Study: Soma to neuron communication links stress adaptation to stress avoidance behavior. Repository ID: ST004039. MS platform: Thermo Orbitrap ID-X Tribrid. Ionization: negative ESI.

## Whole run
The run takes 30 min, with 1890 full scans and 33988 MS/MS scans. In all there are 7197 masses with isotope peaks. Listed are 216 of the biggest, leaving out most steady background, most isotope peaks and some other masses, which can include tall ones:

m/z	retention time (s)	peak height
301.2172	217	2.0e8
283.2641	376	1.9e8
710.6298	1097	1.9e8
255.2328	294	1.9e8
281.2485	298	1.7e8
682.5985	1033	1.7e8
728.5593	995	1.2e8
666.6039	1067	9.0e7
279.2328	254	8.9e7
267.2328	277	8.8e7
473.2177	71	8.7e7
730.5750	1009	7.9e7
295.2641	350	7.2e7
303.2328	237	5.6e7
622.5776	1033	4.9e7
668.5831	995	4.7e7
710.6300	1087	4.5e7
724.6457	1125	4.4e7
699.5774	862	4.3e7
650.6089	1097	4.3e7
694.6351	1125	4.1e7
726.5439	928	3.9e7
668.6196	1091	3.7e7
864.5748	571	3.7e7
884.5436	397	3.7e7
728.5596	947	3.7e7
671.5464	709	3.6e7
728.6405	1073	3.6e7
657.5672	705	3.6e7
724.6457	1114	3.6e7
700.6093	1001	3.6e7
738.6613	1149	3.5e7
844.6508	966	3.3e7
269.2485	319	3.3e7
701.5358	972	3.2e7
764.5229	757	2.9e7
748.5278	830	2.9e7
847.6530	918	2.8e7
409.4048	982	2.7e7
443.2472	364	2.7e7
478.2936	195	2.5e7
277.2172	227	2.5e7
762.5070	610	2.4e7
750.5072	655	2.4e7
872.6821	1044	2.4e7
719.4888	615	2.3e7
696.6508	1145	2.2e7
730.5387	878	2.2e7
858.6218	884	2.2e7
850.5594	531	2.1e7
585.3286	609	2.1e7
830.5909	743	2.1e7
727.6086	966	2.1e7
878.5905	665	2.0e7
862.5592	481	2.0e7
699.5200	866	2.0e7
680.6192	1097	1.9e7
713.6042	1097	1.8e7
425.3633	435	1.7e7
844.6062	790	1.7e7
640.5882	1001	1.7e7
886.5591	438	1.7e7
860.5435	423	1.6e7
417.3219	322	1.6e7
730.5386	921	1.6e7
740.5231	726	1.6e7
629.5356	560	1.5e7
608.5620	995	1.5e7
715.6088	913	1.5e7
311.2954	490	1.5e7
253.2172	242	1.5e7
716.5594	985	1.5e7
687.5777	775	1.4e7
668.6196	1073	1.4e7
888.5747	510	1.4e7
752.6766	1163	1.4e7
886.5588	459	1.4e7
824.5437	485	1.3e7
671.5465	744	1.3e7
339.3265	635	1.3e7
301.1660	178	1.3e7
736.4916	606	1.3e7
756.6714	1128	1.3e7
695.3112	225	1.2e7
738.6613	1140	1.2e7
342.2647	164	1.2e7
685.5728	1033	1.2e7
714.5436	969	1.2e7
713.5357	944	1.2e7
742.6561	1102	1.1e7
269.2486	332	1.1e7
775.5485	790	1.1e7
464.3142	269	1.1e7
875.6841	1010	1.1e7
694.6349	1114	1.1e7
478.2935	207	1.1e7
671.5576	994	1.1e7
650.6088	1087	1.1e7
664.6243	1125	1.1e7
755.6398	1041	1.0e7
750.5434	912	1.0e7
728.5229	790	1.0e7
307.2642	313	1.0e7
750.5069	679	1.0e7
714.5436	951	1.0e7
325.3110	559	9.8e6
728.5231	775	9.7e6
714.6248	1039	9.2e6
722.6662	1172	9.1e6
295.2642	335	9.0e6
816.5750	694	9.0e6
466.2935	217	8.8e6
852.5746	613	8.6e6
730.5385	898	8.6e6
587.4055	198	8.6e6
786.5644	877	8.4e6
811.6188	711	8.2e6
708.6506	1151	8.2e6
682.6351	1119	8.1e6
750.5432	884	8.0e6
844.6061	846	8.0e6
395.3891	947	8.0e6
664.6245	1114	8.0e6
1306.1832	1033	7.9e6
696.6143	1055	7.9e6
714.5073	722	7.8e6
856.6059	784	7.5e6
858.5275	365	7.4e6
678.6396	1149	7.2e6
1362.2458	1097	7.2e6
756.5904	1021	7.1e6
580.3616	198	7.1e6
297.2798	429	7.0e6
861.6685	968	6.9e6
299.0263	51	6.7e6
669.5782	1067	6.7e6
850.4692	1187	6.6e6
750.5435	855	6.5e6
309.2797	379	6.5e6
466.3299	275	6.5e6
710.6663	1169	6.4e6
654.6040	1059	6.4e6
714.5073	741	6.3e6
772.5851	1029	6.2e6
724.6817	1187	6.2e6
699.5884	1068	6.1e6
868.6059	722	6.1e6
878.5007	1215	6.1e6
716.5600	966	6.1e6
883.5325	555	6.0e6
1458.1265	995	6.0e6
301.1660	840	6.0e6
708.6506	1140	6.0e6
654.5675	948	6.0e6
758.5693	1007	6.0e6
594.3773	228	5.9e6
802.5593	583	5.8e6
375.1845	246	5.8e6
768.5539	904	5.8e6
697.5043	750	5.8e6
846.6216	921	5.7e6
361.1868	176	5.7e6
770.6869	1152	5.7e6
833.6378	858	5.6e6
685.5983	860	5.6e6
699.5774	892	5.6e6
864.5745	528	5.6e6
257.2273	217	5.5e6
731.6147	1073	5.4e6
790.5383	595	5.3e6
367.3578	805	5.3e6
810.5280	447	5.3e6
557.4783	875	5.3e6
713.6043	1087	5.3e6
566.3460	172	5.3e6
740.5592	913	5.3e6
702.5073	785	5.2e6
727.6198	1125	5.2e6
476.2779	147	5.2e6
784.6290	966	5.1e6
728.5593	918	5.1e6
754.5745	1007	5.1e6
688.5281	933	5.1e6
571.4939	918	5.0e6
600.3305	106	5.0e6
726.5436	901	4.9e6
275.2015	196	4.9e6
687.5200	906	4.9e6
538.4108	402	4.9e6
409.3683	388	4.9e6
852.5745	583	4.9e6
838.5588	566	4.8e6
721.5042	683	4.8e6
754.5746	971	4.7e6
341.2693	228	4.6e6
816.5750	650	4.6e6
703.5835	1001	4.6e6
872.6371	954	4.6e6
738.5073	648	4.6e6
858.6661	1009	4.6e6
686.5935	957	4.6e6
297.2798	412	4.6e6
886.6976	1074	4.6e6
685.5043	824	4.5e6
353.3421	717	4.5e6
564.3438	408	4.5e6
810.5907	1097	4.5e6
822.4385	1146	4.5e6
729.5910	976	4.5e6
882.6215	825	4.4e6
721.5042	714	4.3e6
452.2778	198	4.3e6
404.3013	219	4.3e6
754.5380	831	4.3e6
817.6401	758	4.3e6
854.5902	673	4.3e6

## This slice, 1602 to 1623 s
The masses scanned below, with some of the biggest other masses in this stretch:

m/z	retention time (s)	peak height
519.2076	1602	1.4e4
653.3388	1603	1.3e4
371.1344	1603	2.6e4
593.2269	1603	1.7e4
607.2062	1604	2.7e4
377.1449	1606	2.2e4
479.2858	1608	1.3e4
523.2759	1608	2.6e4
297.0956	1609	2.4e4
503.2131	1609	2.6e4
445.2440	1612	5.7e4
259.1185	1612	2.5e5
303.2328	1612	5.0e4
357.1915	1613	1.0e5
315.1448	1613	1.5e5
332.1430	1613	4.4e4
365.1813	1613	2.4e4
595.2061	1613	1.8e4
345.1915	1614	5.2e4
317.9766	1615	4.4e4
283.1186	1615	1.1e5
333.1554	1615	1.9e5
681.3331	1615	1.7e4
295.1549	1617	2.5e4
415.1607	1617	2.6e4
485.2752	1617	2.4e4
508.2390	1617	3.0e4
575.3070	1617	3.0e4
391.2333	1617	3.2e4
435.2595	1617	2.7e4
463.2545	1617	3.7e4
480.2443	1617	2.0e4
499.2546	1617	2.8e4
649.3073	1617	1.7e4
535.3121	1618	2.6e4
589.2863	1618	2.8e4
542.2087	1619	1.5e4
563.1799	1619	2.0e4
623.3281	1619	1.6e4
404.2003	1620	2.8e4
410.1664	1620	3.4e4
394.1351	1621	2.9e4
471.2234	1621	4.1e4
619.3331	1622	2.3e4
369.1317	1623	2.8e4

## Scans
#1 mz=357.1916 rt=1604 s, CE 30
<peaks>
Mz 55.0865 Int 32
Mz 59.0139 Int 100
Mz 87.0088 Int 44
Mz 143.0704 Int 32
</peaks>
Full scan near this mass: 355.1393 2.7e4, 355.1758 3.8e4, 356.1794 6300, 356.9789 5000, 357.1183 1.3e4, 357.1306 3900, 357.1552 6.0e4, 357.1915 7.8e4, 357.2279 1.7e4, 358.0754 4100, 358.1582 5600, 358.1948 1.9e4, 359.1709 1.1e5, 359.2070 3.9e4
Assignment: Ion formula C18H29O7-; adduct and structure open.
Peaks: 59.0139: C2H3O2-; 87.0088: C3H3O3-; 143.0704: C7H11O3-

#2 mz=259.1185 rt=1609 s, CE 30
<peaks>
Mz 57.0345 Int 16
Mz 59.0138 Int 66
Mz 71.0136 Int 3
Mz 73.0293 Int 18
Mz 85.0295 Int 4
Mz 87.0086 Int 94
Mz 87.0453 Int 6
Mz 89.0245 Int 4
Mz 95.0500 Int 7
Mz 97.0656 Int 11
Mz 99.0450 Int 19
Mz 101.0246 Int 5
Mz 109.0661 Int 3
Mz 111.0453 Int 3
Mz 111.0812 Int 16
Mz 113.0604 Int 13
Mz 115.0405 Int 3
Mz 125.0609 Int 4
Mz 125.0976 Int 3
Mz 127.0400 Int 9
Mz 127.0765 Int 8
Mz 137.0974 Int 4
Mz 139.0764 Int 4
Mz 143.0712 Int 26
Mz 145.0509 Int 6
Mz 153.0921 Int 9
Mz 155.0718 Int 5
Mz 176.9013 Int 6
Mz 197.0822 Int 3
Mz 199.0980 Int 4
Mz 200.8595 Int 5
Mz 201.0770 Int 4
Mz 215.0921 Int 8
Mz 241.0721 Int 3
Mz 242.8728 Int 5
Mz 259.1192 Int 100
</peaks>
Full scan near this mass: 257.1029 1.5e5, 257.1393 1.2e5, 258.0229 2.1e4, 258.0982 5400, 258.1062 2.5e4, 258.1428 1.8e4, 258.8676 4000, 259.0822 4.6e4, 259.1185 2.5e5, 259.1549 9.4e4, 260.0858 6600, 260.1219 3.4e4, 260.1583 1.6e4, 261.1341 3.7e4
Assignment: Ion formula C12H19O6-; adduct and structure open.
Peaks: 57.0345: C3H5O-; 59.0138: C2H3O2-; 73.0293: C3H5O2-; 87.0086: C3H3O3-; 87.0453: C4H7O2-; 95.0500: C6H7O-; 97.0656: C6H9O-; 99.0450: C5H7O2-; 101.0246: C4H5O3-; 111.0812: C7H11O-; 113.0604: C6H9O2-; 125.0609: C7H9O2-; 127.0400: C6H7O3-; 127.0765: C7H11O2-; 137.0974: C9H13O-; 139.0764: C8H11O2-; 143.0712: C7H11O3-; 145.0509: C6H9O4-; 153.0921: C9H13O2-; 155.0718: C8H11O3-; 199.0980: C10H15O4- (C2H4O2 lost); 215.0921: C10H15O5- (C2H4O lost); 259.1192: precursor

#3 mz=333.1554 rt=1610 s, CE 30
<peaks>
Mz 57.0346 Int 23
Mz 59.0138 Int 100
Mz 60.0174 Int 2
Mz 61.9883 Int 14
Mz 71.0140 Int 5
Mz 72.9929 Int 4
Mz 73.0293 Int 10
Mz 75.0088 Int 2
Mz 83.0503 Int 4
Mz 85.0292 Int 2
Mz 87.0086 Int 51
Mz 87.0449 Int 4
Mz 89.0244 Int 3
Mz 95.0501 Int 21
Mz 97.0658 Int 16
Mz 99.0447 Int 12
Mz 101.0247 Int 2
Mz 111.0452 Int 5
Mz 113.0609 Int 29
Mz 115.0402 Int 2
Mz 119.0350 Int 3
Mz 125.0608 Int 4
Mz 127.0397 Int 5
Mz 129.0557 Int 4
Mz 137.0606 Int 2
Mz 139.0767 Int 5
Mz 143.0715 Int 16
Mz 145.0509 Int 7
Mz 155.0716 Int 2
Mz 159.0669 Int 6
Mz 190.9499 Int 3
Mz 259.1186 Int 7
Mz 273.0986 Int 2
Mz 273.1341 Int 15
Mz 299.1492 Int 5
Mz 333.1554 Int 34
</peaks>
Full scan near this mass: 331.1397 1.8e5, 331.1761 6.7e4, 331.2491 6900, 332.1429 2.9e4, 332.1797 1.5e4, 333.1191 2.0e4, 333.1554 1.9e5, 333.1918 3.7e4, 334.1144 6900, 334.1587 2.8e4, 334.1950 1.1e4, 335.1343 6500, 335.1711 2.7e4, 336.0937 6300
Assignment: Ion formula C15H25O8-; adduct and structure open.
Peaks: 57.0346: C3H5O-; 59.0138: C2H3O2-; 71.0140: C3H3O2-; 73.0293: C3H5O2-; 87.0086: C3H3O3-; 95.0501: C6H7O-; 97.0658: C6H9O-; 99.0447: C5H7O2-; 111.0452: C6H7O2-; 113.0609: C6H9O2-; 127.0397: C6H7O3-; 139.0767: C8H11O2-; 143.0715: C7H11O3-; 145.0509: C6H9O4-; 159.0669: C7H11O4-; 259.1186: C12H19O6- (C3H6O2 lost); 273.1341: C13H21O6- (C2H4O2 lost); 333.1554: precursor

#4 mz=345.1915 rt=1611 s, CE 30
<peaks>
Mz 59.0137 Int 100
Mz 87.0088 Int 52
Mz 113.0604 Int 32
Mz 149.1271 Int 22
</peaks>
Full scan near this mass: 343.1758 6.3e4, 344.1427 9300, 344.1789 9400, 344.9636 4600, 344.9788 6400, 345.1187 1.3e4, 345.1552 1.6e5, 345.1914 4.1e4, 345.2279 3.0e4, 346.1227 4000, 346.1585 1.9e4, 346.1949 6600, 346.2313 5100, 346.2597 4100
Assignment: Ion formula C17H29O7-; adduct and structure open.
Peaks: 59.0137: C2H3O2-; 87.0088: C3H3O3-; 113.0604: C6H9O2-

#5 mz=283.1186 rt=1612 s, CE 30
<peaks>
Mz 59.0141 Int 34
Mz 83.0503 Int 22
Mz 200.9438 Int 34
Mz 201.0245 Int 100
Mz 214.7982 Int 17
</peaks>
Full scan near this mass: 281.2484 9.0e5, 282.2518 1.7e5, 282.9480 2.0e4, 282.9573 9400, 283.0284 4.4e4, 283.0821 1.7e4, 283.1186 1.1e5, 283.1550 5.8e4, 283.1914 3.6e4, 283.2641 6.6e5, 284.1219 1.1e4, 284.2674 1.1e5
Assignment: Tentative composition C14H19O6-. Another ion of the same compound would help confirm this. The spectrum may be mixed.

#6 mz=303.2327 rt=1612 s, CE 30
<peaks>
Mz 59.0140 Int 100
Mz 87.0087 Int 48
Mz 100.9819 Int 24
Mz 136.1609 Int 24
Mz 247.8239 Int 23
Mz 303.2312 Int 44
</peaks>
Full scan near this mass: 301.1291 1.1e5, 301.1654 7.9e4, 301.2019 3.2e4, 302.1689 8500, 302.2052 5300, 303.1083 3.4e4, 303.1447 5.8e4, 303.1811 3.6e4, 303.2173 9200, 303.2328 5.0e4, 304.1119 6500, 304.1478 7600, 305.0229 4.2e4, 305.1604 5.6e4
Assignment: Tentative composition C20H31O2-. The spectrum may be mixed.

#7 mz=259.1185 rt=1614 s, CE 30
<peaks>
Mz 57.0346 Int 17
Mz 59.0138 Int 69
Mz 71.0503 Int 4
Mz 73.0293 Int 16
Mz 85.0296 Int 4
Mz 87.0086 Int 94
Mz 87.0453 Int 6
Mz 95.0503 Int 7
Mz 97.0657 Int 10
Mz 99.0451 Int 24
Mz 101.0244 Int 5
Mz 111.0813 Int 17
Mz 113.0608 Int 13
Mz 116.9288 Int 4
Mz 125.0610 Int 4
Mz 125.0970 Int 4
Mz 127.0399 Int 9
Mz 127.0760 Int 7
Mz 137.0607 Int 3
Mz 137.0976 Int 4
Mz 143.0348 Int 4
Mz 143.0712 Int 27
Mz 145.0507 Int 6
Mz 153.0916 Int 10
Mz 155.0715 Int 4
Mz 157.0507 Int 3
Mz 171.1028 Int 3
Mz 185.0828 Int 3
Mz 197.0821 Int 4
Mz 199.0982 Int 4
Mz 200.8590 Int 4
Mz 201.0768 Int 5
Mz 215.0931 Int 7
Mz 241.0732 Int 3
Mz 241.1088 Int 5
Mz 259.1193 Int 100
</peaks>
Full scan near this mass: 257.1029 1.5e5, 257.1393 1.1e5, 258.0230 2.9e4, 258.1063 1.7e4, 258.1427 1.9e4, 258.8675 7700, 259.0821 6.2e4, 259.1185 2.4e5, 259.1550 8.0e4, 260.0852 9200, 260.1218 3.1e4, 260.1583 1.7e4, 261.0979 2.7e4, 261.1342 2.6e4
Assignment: Ion formula C12H19O6-; adduct and structure open.
Peaks: 57.0346: C3H5O-; 59.0138: C2H3O2-; 71.0503: C4H7O-; 73.0293: C3H5O2-; 85.0296: C4H5O2-; 87.0086: C3H3O3-; 87.0453: C4H7O2-; 95.0503: C6H7O-; 97.0657: C6H9O-; 99.0451: C5H7O2-; 101.0244: C4H5O3-; 111.0813: C7H11O-; 113.0608: C6H9O2-; 125.0610: C7H9O2-; 127.0399: C6H7O3-; 127.0760: C7H11O2-; 137.0976: C9H13O-; 143.0712: C7H11O3-; 145.0507: C6H9O4-; 153.0916: C9H13O2-; 155.0715: C8H11O3-; 199.0982: C10H15O4- (C2H4O2 lost); 201.0768: C9H13O5- (C3H6O lost); 215.0931: C10H15O5- (C2H4O lost); 241.1088: C12H17O5- (H2O lost); 259.1193: precursor

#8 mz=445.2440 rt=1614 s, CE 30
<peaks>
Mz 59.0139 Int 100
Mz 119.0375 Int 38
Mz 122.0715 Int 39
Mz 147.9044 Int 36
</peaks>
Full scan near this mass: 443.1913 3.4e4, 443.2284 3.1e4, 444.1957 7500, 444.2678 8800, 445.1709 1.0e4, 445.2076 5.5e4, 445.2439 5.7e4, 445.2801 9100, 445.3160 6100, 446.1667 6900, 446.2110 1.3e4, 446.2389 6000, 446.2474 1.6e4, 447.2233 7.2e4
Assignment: Tentative composition C22H37O9-. This scan alone may not settle the call. Much of the strong signal is not assigned to this ion. The spectrum may be mixed.

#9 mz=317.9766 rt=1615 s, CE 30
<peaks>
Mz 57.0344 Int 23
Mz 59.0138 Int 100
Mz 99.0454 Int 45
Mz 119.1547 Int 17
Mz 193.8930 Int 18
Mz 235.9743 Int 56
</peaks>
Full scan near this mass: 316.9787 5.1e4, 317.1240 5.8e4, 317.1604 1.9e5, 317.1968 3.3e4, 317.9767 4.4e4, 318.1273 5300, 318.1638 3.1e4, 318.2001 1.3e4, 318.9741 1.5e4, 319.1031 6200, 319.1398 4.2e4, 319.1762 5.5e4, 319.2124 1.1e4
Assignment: Formula: undetermined. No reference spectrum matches. The spectrum may be mixed.

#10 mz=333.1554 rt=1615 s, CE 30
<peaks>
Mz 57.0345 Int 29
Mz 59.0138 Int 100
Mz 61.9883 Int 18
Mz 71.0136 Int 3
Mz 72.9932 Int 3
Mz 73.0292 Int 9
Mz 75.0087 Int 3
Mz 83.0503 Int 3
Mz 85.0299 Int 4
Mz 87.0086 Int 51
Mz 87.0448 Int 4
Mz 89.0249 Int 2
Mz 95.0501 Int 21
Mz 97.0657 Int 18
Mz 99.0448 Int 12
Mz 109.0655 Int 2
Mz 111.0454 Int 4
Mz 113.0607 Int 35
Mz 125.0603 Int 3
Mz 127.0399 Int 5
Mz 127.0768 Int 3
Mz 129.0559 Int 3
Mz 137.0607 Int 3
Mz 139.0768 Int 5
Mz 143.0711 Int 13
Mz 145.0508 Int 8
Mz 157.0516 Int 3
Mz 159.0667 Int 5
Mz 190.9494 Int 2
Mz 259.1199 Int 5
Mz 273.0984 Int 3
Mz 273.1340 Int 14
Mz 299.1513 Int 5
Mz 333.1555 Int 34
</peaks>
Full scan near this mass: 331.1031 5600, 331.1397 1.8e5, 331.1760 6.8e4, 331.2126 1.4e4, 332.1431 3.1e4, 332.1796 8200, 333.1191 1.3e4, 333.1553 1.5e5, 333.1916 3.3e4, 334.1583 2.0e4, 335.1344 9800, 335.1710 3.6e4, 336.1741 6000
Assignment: Ion formula C15H25O8-; adduct and structure open.
Peaks: 57.0345: C3H5O-; 59.0138: C2H3O2-; 73.0292: C3H5O2-; 87.0086: C3H3O3-; 95.0501: C6H7O-; 97.0657: C6H9O-; 99.0448: C5H7O2-; 111.0454: C6H7O2-; 113.0607: C6H9O2-; 127.0399: C6H7O3-; 139.0768: C8H11O2-; 143.0711: C7H11O3-; 145.0508: C6H9O4-; 159.0667: C7H11O4-; 273.1340: C13H21O6- (C2H4O2 lost); 333.1555: precursor

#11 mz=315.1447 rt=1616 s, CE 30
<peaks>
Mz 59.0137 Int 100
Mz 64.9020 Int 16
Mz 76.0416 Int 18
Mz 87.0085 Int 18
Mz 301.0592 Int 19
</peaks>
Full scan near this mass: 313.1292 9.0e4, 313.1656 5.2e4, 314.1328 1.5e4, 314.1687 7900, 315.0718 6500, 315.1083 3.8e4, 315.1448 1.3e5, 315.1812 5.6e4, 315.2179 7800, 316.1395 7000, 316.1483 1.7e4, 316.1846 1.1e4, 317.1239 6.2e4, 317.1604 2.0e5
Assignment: Tentative composition C15H23O7-.
Peaks: 59.0137: C2H3O2-; 87.0085: C3H3O3-

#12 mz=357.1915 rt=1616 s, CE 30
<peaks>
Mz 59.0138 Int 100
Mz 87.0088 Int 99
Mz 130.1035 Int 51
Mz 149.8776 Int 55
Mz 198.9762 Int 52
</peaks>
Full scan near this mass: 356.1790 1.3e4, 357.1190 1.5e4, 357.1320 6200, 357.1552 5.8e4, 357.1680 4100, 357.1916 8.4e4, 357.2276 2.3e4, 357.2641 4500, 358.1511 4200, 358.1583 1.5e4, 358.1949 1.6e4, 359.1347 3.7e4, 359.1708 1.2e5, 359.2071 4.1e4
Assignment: Ion formula C18H29O7-; adduct and structure open.
Peaks: 59.0138: C2H3O2-; 87.0088: C3H3O3-

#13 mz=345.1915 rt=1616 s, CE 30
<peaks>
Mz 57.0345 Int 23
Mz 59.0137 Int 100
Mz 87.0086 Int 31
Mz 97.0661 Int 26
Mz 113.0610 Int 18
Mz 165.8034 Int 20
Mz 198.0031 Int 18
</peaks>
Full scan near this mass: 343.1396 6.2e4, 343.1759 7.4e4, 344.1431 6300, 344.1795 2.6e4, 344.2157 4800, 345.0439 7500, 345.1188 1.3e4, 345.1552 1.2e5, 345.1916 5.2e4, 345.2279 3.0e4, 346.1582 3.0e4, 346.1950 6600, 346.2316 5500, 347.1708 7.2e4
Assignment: Ion formula C17H29O7-; adduct and structure open.
Peaks: 57.0345: C3H5O-; 59.0137: C2H3O2-; 87.0086: C3H3O3-; 97.0661: C6H9O-; 113.0610: C6H9O2-

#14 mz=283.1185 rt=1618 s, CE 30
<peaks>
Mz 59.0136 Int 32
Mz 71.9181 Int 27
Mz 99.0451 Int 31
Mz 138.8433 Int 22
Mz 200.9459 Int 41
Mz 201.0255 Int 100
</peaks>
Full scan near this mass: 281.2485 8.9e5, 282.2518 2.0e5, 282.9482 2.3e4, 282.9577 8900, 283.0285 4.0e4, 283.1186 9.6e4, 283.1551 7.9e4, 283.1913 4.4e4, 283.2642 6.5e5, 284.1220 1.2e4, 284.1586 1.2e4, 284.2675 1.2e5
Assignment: Tentative composition C14H19O6-. Another ion of the same compound would help confirm this. The spectrum may be mixed.

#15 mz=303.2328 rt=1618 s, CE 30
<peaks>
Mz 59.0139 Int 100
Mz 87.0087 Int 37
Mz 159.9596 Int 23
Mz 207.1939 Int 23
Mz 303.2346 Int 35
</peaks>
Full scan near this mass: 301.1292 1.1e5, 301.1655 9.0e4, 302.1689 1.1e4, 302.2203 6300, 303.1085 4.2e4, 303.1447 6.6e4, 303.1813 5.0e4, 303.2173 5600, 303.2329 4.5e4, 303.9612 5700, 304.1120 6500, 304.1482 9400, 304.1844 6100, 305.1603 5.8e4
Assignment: Tentative composition C20H31O2-. This scan alone may not settle the call. The spectrum may be mixed.
Peaks: 59.0139: C2H3O2-; 303.2346: precursor

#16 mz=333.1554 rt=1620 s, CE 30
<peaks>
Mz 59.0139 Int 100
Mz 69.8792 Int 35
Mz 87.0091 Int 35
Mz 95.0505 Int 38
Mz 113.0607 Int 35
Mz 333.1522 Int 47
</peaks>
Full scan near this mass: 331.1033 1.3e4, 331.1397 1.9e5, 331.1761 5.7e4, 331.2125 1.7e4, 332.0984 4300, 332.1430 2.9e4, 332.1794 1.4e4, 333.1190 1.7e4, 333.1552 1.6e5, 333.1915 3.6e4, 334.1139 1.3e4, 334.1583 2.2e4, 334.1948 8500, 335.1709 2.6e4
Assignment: Tentative composition C15H25O8-.
Peaks: 59.0139: C2H3O2-; 87.0091: C3H3O3-; 95.0505: C6H7O-; 113.0607: C6H9O2-; 333.1522: precursor

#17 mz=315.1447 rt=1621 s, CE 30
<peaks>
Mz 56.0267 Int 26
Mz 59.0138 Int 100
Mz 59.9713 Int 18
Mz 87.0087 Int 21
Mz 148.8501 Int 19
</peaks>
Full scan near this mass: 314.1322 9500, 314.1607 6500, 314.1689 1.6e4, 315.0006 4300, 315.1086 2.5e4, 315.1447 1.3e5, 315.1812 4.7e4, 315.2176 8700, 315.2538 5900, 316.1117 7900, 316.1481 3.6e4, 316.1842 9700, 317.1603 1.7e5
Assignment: Ion formula C15H23O7-; adduct and structure open. This scan alone may not settle the call.
Peaks: 59.0138: C2H3O2-; 87.0087: C3H3O3-

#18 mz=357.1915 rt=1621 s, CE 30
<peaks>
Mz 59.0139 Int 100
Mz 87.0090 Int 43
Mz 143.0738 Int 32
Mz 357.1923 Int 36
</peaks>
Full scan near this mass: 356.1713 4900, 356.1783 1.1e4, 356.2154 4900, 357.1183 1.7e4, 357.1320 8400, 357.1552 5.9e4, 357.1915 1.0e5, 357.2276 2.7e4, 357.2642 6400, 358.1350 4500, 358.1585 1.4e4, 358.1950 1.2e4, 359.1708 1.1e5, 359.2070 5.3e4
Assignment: Ion formula C18H29O7-; adduct and structure open.
Peaks: 59.0139: C2H3O2-; 87.0090: C3H3O3-; 357.1923: precursor

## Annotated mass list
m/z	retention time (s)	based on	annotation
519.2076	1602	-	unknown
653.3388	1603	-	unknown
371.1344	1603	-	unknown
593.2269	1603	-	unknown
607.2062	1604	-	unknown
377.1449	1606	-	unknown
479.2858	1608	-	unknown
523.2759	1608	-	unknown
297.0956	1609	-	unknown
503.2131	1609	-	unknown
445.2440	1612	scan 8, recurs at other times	tentatively C22H37O9- (the spectrum may be mixed) (perhaps background, or a peak's tail)
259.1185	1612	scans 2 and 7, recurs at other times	C12H19O6- (perhaps background, or a peak's tail)
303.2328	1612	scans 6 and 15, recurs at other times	tentatively C20H31O2- (the spectrum may be mixed) (perhaps background, or a peak's tail)
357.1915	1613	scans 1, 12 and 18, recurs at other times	C18H29O7- (perhaps background, or a peak's tail)
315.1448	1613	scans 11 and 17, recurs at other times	tentatively C15H23O7- (perhaps background, or a peak's tail)
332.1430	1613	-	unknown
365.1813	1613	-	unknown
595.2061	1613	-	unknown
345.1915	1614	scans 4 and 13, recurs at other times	C17H29O7- (perhaps background, or a peak's tail)
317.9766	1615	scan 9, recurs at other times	unknown (perhaps background, or a peak's tail)
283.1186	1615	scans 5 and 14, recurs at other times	tentatively C14H19O6- (the spectrum may be mixed) (perhaps background, or a peak's tail)
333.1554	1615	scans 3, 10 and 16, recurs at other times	C15H25O8- (perhaps background, or a peak's tail)
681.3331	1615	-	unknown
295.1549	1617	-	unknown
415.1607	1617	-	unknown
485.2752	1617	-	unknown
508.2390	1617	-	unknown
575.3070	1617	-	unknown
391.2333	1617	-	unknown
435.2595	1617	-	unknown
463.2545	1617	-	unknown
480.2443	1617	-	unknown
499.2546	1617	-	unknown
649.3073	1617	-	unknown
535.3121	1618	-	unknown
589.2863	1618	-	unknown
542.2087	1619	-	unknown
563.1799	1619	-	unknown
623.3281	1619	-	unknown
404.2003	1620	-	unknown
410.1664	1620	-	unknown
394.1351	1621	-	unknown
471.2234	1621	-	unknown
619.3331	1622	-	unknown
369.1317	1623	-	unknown